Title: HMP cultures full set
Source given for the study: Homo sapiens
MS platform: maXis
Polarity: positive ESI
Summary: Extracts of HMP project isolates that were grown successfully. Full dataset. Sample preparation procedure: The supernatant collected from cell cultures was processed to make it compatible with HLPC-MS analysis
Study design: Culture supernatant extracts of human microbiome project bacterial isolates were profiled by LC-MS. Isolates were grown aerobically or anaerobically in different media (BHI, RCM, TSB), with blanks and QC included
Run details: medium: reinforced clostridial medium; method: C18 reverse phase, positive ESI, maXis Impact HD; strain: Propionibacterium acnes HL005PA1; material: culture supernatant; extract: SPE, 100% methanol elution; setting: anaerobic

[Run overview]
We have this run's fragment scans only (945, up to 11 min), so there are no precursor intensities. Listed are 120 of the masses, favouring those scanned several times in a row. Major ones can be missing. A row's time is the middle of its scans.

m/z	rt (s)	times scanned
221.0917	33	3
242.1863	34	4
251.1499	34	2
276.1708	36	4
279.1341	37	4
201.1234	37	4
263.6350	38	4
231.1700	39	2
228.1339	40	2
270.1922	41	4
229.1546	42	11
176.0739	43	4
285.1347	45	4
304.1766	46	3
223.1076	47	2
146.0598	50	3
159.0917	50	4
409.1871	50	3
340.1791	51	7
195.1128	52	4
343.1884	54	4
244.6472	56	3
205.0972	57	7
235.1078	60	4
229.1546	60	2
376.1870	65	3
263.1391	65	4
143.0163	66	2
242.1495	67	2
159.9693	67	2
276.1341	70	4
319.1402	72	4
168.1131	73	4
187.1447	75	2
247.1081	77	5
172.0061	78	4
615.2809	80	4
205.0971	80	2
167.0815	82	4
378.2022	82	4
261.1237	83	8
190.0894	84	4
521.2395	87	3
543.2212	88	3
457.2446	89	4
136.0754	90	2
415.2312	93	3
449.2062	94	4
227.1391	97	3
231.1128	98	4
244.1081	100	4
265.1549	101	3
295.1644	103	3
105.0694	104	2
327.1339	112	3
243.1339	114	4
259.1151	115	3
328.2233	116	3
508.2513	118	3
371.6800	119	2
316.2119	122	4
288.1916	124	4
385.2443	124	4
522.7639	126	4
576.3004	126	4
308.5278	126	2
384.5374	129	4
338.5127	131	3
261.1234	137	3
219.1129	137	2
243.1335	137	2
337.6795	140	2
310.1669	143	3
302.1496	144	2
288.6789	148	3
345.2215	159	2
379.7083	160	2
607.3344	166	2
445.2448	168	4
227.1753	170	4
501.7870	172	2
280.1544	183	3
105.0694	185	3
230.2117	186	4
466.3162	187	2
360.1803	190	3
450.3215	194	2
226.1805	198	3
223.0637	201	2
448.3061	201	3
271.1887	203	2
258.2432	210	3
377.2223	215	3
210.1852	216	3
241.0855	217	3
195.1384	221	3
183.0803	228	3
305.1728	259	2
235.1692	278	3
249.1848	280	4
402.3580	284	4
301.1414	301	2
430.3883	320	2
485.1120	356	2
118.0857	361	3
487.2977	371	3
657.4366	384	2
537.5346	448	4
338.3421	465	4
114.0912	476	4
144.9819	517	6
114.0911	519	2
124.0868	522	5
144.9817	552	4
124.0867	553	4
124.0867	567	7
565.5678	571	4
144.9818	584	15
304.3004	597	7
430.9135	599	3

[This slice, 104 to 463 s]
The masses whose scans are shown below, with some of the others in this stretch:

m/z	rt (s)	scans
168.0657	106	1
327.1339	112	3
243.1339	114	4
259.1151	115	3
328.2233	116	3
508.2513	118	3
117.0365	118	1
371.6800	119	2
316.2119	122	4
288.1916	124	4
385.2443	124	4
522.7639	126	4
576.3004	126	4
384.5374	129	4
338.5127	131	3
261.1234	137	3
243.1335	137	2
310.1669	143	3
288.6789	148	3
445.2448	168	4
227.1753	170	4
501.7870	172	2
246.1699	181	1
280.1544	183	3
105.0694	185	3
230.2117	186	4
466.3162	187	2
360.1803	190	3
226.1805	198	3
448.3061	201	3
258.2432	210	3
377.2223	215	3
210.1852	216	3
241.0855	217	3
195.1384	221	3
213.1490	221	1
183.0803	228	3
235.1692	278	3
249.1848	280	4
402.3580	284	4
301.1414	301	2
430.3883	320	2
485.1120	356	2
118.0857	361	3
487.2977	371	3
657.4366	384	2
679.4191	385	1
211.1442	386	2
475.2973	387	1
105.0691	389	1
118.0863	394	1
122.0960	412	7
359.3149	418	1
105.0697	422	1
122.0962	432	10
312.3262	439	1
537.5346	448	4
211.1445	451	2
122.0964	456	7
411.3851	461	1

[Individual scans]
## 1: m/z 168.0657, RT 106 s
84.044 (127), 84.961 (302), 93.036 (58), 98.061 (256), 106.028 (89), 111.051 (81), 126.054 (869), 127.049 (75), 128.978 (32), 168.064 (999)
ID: Composition C8H10NO3+; not identified further. Estimated probability 0.98.
Structure candidates for C8H9NO3 [M+H]+, most likely first: 3-Hydroxyacetaminophen, CC(=O)Nc1ccc(O)c(O)c1 11% | other 89%
Assigned peaks: 84.044 C4H6NO+ | 98.061 C5H8NO+ | 106.028 C6H4NO+ | 126.054 C6H8NO2+ | 168.064 precursor

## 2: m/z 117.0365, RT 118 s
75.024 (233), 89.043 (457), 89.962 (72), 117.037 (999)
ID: Ion C5H9OS+, likely [M+H]+ of C5H8OS; structure open. Estimated probability 0.91.
Structure candidates for C5H8OS [M+H]+, most likely first: 3,3-dimethylthietan-2-one, CC1(C)CSC1=O 19% | 3-methylbut-3-enethioic S-acid, C=C(C)CC(=O)S 7% | 1-sulfinylpent-1-ene, CCCC=C=S=O 3% | other 71%
Assigned peaks: 89.043 C4H9S+ | 117.037 precursor

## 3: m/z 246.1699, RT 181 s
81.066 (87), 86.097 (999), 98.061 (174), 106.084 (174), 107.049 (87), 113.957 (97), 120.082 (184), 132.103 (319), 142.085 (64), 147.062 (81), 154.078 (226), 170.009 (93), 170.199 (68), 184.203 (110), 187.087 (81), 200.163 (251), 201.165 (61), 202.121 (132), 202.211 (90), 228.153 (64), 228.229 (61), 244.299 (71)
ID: Composition C12H24NO4+; not identified further. Estimated probability 0.91. Class: Carboxylic acids and derivatives.
Assigned peaks: 86.097 C5H12N+ | 98.061 C5H8NO+ | 107.049 C7H7O+ | 142.085 C7H12NO2+ | 200.163 C11H22NO2+

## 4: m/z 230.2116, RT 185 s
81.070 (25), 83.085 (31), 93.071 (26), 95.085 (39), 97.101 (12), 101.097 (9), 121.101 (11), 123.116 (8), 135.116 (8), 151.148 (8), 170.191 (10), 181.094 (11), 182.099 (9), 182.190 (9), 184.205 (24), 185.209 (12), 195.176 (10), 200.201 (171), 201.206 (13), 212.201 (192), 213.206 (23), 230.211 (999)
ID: Ion C13H28NO2+, likely [M+H]+ of C13H27NO2; structure open. Estimated probability 0.85.
Structure candidates for C13H27NO2 [M+H]+, most likely first: CCCCCCCCCCC(=O)C(N)CO (in silico) 14% | other 86%
Assigned peaks: 81.070 C6H9+ | 83.085 C6H11+ | 93.071 C7H9+ | 95.085 C7H11+ | 97.101 C7H13+ | 121.101 C9H13+ | 123.116 C9H15+ | 135.116 C10H15+ | 151.148 C11H19+ | 182.190 C12H24N+ | 184.205 C12H26N+ | 200.201 C12H26NO+ | 212.201 C13H26NO+ | 230.211 precursor

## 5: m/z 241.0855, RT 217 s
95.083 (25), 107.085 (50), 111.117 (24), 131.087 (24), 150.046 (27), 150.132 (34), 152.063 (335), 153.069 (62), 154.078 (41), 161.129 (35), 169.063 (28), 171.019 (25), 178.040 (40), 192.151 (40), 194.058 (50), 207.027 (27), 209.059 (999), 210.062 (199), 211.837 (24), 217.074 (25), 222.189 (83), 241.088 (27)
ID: Ion C15H13O3+, likely [M+H]+ of C15H12O3; structure open. Estimated probability 0.95.
Structure candidates for C15H12O3 [M+H]+, most likely first: Methyl 2-benzoylbenzoate, COC(=O)c1ccccc1C(=O)c1ccccc1 37% | other 63%
Assigned peaks: 152.063 C12H8+• | 209.059 C14H9O2+ | 241.088 precursor

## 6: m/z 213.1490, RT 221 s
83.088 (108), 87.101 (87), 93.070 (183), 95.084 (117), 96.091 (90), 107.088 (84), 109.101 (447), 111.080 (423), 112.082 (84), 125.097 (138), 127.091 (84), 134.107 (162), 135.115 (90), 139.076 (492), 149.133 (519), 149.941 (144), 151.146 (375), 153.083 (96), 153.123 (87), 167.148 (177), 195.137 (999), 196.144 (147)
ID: Ion C12H21O3+, likely [M+H]+ of C12H20O3; structure open. Estimated probability 0.92.
Assigned peaks: 93.070 C7H9+ | 109.101 C8H13+ | 111.080 C7H11O+ | 125.097 C8H13O+ | 134.107 C10H14+• | 139.076 C8H11O2+ | 149.133 C11H17+ | 195.137 C12H19O2+

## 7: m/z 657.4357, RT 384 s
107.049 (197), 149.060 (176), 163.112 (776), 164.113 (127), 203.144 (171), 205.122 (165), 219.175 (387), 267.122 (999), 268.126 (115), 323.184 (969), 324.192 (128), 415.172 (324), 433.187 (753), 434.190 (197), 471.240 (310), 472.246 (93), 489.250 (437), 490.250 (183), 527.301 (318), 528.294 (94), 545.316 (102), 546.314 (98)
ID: [M+H]+ of C39H60O8; best candidate, uncertain: CC(C)(C)c1cc(CCC(=O)OCC(CO)(CO)COC(=O)CCc2cc(C(C)(C)C)c(O)c(C(C)(C)C)c2)cc(C(C)(C)C)c1O. Estimated probability 0.62. Class: Benzene and substituted derivatives.
Structure candidates for C39H60O8 [M+H]+, most likely first: CC(C)(C)c1cc(CCC(=O)OCC(CO)(CO)COC(=O)CCc2cc(C(C)(C)C)c(O)c(C(C)(C)C)c2)cc(C(C)(C)C)c1O 62% | CC(C)(C)c1cc(CCC(=O)OCC(C)(COC(=O)CCc2cc(C(C)(C)C)c(O)c(C(C)(C)C)c2)C(O)O)cc(C(C)(C)C)c1O 7% | other 31%
Assigned peaks: 107.049 C7H7O+ | 149.060 C9H9O2+ | 163.112 C11H15O+ | 205.122 C13H17O2+ | 219.175 C15H23O+ | 267.122 C14H19O5+ | 323.184 C18H27O5+ | 324.192 C18H28O5+• | 415.172 C23H27O7+ | 433.187 C23H29O8+ | 471.240 C27H35O7+ | 489.250 C27H37O8+ | 527.301 C31H43O7+

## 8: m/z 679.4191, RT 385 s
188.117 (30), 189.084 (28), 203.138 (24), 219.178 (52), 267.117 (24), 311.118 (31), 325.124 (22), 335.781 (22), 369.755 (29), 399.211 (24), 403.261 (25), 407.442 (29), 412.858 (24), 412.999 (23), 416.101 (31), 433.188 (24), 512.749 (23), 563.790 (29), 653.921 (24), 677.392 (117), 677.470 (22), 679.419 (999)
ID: Appears at about the same time as scan 7, and together they fit one molecule, C39H60O8, as [M+H]+ there and [M+Na]+ here. So this ion is probably C39H60NaO8+.

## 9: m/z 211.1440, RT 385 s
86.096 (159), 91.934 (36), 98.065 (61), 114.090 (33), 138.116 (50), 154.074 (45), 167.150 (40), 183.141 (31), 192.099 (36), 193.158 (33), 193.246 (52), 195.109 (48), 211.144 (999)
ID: Ion C11H19N2O2+, likely [M+H]+ of C11H18N2O2; structure open.

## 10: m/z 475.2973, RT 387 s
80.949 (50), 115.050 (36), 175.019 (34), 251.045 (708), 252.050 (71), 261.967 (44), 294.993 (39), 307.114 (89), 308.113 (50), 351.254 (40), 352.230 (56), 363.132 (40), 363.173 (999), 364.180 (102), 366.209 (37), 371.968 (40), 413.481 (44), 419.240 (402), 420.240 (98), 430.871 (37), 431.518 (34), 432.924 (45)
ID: Ion C28H44O4P+, likely [M+H]+ of C28H43O4P; structure open. Estimated probability 0.86. Class: Organic phosphoric acids and derivatives.
Assigned peaks: 251.045 C12H12O4P+ | 363.173 C20H28O4P+ | 364.180 C20H29O4P+•

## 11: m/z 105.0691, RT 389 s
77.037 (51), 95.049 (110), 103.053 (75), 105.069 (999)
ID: Ion formula probably C8H9+.

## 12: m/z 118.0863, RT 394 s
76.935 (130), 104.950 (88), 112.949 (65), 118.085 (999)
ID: Composition C5H12NO2+; not identified further. A better scan would help confirm this.

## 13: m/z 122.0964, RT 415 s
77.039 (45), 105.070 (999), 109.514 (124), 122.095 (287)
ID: Composition C8H12N+; not identified further. Estimated probability 1.00.
Assigned peaks: 77.039 C6H5+ | 105.070 C8H9+ | 122.095 precursor

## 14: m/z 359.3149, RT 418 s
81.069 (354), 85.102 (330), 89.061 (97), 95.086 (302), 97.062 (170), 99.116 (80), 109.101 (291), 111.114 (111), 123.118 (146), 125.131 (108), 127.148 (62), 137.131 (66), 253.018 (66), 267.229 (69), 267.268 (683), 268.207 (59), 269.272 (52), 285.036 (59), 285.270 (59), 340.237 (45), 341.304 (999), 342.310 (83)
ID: Likely the lipid MG 18:0 (C21H42O4, [M+H]+). Estimated probability 0.75.
Assigned peaks: 81.069 C6H9+ | 85.102 C6H13+ | 95.086 C7H11+ | 99.116 C7H15+ | 109.101 C8H13+ | 123.118 C9H15+ | 125.131 C9H17+ | 127.148 C9H19+ | 267.268 C18H35O+ | 341.304 C21H41O3+

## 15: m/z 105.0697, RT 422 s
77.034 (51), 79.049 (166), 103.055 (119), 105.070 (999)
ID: Composition C8H9+; not identified further.

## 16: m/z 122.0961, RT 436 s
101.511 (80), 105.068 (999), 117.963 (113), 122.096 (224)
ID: Ion formula probably C8H12N+. A better scan would help confirm this.

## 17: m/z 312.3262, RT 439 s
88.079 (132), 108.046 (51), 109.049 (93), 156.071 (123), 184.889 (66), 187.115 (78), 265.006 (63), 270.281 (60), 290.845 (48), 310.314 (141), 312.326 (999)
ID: Ion formula probably C20H42NO+.

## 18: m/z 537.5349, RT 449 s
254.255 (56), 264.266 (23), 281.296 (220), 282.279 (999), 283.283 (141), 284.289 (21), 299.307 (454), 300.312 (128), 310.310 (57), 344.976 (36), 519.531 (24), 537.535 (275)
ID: Tentatively N-[2-(hexadecanoylamino)ethyl]hexadecanamide, CCCCCCCCCCCCCCCC(=O)NCCNC(=O)CCCCCCCCCCCCCCC or a related isomer (C34H68N2O2, [M+H]+). Estimated probability 0.65. Class: Fatty Acyls.
Assigned peaks: 281.296 C18H37N2+ | 282.279 C18H36NO+ | 299.307 C18H39N2O+ | 310.310 C20H40NO+ | 537.535 precursor

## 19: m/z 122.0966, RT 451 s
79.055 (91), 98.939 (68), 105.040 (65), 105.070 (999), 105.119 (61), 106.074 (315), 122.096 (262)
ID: Composition C8H12N+; not identified further. Estimated probability 0.96. Class: Benzene and substituted derivatives. A better scan would help confirm this.
Assigned peaks: 79.055 C6H7+ | 105.070 C8H9+ | 122.096 precursor

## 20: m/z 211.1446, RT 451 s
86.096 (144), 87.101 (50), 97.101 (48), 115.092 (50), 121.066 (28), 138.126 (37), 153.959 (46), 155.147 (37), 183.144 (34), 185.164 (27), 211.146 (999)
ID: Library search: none. No confident formula. Fragments with one fitting formula: 97.101 C7H13+, 86.096 C5H12N+. Often a marker: 86.096 (leucine or isoleucine immonium); isomers are possible.

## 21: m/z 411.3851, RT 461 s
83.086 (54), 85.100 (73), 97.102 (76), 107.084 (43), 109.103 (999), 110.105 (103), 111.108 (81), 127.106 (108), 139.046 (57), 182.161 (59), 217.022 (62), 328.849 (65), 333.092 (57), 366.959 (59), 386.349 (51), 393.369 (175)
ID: Composition C26H51O3+; not identified further. A better scan would help confirm this. Much of the strong signal is not assigned to this ion.

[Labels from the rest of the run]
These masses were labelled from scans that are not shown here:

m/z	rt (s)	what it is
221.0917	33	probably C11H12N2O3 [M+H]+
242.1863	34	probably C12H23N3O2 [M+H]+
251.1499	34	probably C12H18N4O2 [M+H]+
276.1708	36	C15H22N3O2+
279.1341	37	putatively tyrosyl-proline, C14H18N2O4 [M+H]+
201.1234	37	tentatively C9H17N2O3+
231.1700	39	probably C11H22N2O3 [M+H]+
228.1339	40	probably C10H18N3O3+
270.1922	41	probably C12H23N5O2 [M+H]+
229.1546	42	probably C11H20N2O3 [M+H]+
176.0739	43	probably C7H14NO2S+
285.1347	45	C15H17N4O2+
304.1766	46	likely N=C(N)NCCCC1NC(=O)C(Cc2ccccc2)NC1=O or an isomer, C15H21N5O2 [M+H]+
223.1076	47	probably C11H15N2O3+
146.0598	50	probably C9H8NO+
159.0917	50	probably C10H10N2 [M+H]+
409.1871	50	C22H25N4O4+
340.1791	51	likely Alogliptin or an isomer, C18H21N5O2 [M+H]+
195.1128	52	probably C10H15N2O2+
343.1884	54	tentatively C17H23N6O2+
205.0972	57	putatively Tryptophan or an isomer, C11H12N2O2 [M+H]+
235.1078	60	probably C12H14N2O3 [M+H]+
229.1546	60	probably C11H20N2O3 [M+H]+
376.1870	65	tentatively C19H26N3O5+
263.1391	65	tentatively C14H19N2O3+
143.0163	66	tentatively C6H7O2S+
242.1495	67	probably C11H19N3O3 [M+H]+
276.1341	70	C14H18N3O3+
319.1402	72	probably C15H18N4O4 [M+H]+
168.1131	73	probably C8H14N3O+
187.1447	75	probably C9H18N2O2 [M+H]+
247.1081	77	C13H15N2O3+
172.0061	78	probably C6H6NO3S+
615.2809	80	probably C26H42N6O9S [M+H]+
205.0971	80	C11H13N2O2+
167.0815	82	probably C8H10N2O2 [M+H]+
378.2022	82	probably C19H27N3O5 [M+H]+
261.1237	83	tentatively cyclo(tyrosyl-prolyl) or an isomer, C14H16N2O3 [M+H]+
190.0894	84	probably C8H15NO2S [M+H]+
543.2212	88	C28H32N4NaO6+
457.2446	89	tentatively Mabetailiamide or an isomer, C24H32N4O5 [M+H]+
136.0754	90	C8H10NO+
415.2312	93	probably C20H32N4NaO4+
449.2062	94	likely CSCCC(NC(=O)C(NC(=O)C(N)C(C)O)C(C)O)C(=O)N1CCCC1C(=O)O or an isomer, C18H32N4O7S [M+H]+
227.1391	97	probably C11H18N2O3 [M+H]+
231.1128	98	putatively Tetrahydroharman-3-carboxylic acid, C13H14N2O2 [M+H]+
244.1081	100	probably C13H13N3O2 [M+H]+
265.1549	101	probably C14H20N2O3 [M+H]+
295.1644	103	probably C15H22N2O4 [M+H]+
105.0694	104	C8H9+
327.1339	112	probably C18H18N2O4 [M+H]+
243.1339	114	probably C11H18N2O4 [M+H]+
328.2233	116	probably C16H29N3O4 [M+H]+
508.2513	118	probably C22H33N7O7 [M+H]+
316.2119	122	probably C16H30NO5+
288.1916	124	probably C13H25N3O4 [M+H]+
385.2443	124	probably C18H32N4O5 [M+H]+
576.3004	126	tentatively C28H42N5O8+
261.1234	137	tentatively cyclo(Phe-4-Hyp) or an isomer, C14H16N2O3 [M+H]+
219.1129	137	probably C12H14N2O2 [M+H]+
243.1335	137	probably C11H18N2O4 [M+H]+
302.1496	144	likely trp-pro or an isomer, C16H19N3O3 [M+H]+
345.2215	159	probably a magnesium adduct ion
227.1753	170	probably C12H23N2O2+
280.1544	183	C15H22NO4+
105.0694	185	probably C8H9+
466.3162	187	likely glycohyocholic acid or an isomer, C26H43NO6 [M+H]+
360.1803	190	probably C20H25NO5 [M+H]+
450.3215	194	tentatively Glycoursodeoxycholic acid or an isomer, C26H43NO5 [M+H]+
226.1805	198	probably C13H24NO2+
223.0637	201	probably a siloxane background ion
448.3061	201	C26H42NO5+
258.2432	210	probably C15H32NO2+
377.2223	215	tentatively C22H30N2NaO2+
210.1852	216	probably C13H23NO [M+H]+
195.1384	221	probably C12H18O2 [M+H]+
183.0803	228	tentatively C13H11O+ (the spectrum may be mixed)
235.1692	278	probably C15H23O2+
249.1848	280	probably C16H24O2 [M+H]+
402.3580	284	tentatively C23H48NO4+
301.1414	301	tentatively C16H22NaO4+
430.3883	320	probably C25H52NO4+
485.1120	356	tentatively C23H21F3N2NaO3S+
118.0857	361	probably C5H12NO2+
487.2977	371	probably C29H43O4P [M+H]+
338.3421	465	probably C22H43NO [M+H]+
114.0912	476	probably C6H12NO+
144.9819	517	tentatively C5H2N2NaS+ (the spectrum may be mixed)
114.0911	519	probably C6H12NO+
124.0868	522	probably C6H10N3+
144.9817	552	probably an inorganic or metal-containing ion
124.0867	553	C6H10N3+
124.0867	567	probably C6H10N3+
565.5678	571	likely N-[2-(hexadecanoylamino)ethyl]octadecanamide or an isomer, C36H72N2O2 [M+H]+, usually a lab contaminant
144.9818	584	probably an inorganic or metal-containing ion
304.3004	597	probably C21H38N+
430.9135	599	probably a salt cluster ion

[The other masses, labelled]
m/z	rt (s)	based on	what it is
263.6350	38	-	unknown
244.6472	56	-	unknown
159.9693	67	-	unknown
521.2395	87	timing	probably [2M+H]+ of the molecule that gives 261.1237 (tentatively cyclo(tyrosyl-prolyl) or an isomer)
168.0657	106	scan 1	C8H10NO3+
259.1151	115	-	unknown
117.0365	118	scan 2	probably C5H8OS [M+H]+
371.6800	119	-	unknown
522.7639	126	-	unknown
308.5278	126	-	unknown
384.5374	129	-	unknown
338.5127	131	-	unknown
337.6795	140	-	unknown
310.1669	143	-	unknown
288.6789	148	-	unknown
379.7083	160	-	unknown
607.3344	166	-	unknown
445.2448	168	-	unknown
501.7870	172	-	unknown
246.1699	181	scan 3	C12H24NO4+
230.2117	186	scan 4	probably C13H27NO2 [M+H]+
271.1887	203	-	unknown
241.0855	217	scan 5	probably C15H12O3 [M+H]+
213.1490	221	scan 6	probably C12H20O3 [M+H]+
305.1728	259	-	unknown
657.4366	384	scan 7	tentatively CC(C)(C)c1cc(CCC(=O)OCC(CO)(CO)COC(=O)CCc2cc(C(C)(C)C)c(O)c(C(C)(C)C)c2)cc(C(C)(C)C)c1O, C39H60O8 [M+H]+, usually a lab contaminant
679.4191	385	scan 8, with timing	probably [M+Na]+ of the molecule that gives 657.4366 (C39H60O8), usually a lab contaminant
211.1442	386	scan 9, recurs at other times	probably C11H18N2O2 [M+H]+ (perhaps background, or a peak's tail)
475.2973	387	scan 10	probably C28H43O4P [M+H]+
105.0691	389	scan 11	tentatively C8H9+
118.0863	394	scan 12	probably C5H12NO2+
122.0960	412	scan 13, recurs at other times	C8H12N+ (perhaps background, or a peak's tail)
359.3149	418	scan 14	likely MG 18:0, C21H42O4 [M+H]+
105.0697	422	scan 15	probably C8H9+
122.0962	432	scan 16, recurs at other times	tentatively C8H12N+ (perhaps background, or a peak's tail)
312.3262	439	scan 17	tentatively C20H42NO+
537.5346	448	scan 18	tentatively N-[2-(hexadecanoylamino)ethyl]hexadecanamide or an isomer, C34H68N2O2 [M+H]+, usually a lab contaminant
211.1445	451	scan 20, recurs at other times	unknown (perhaps background, or a peak's tail)
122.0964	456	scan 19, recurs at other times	probably C8H12N+ (perhaps background, or a peak's tail)
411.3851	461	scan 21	probably C26H51O3+ (the spectrum may be mixed)

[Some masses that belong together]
- At 83 s, 2 masses probably come from one molecule, tentatively cyclo(tyrosyl-prolyl) or an isomer (C14H16N2O3): 261.1237 [M+H]+ and 521.2395 [2M+H]+.
- At 384 s, 2 masses probably come from one molecule, tentatively CC(C)(C)c1cc(CCC(=O)OCC(CO)(CO)COC(=O)CCc2cc(C(C)(C)C)c(O)c(C(C)(C)C)c2)cc(C(C)(C)C)c1O (C39H60O8), usually a lab contaminant: 657.4366 [M+H]+ and 679.4191 [M+Na]+.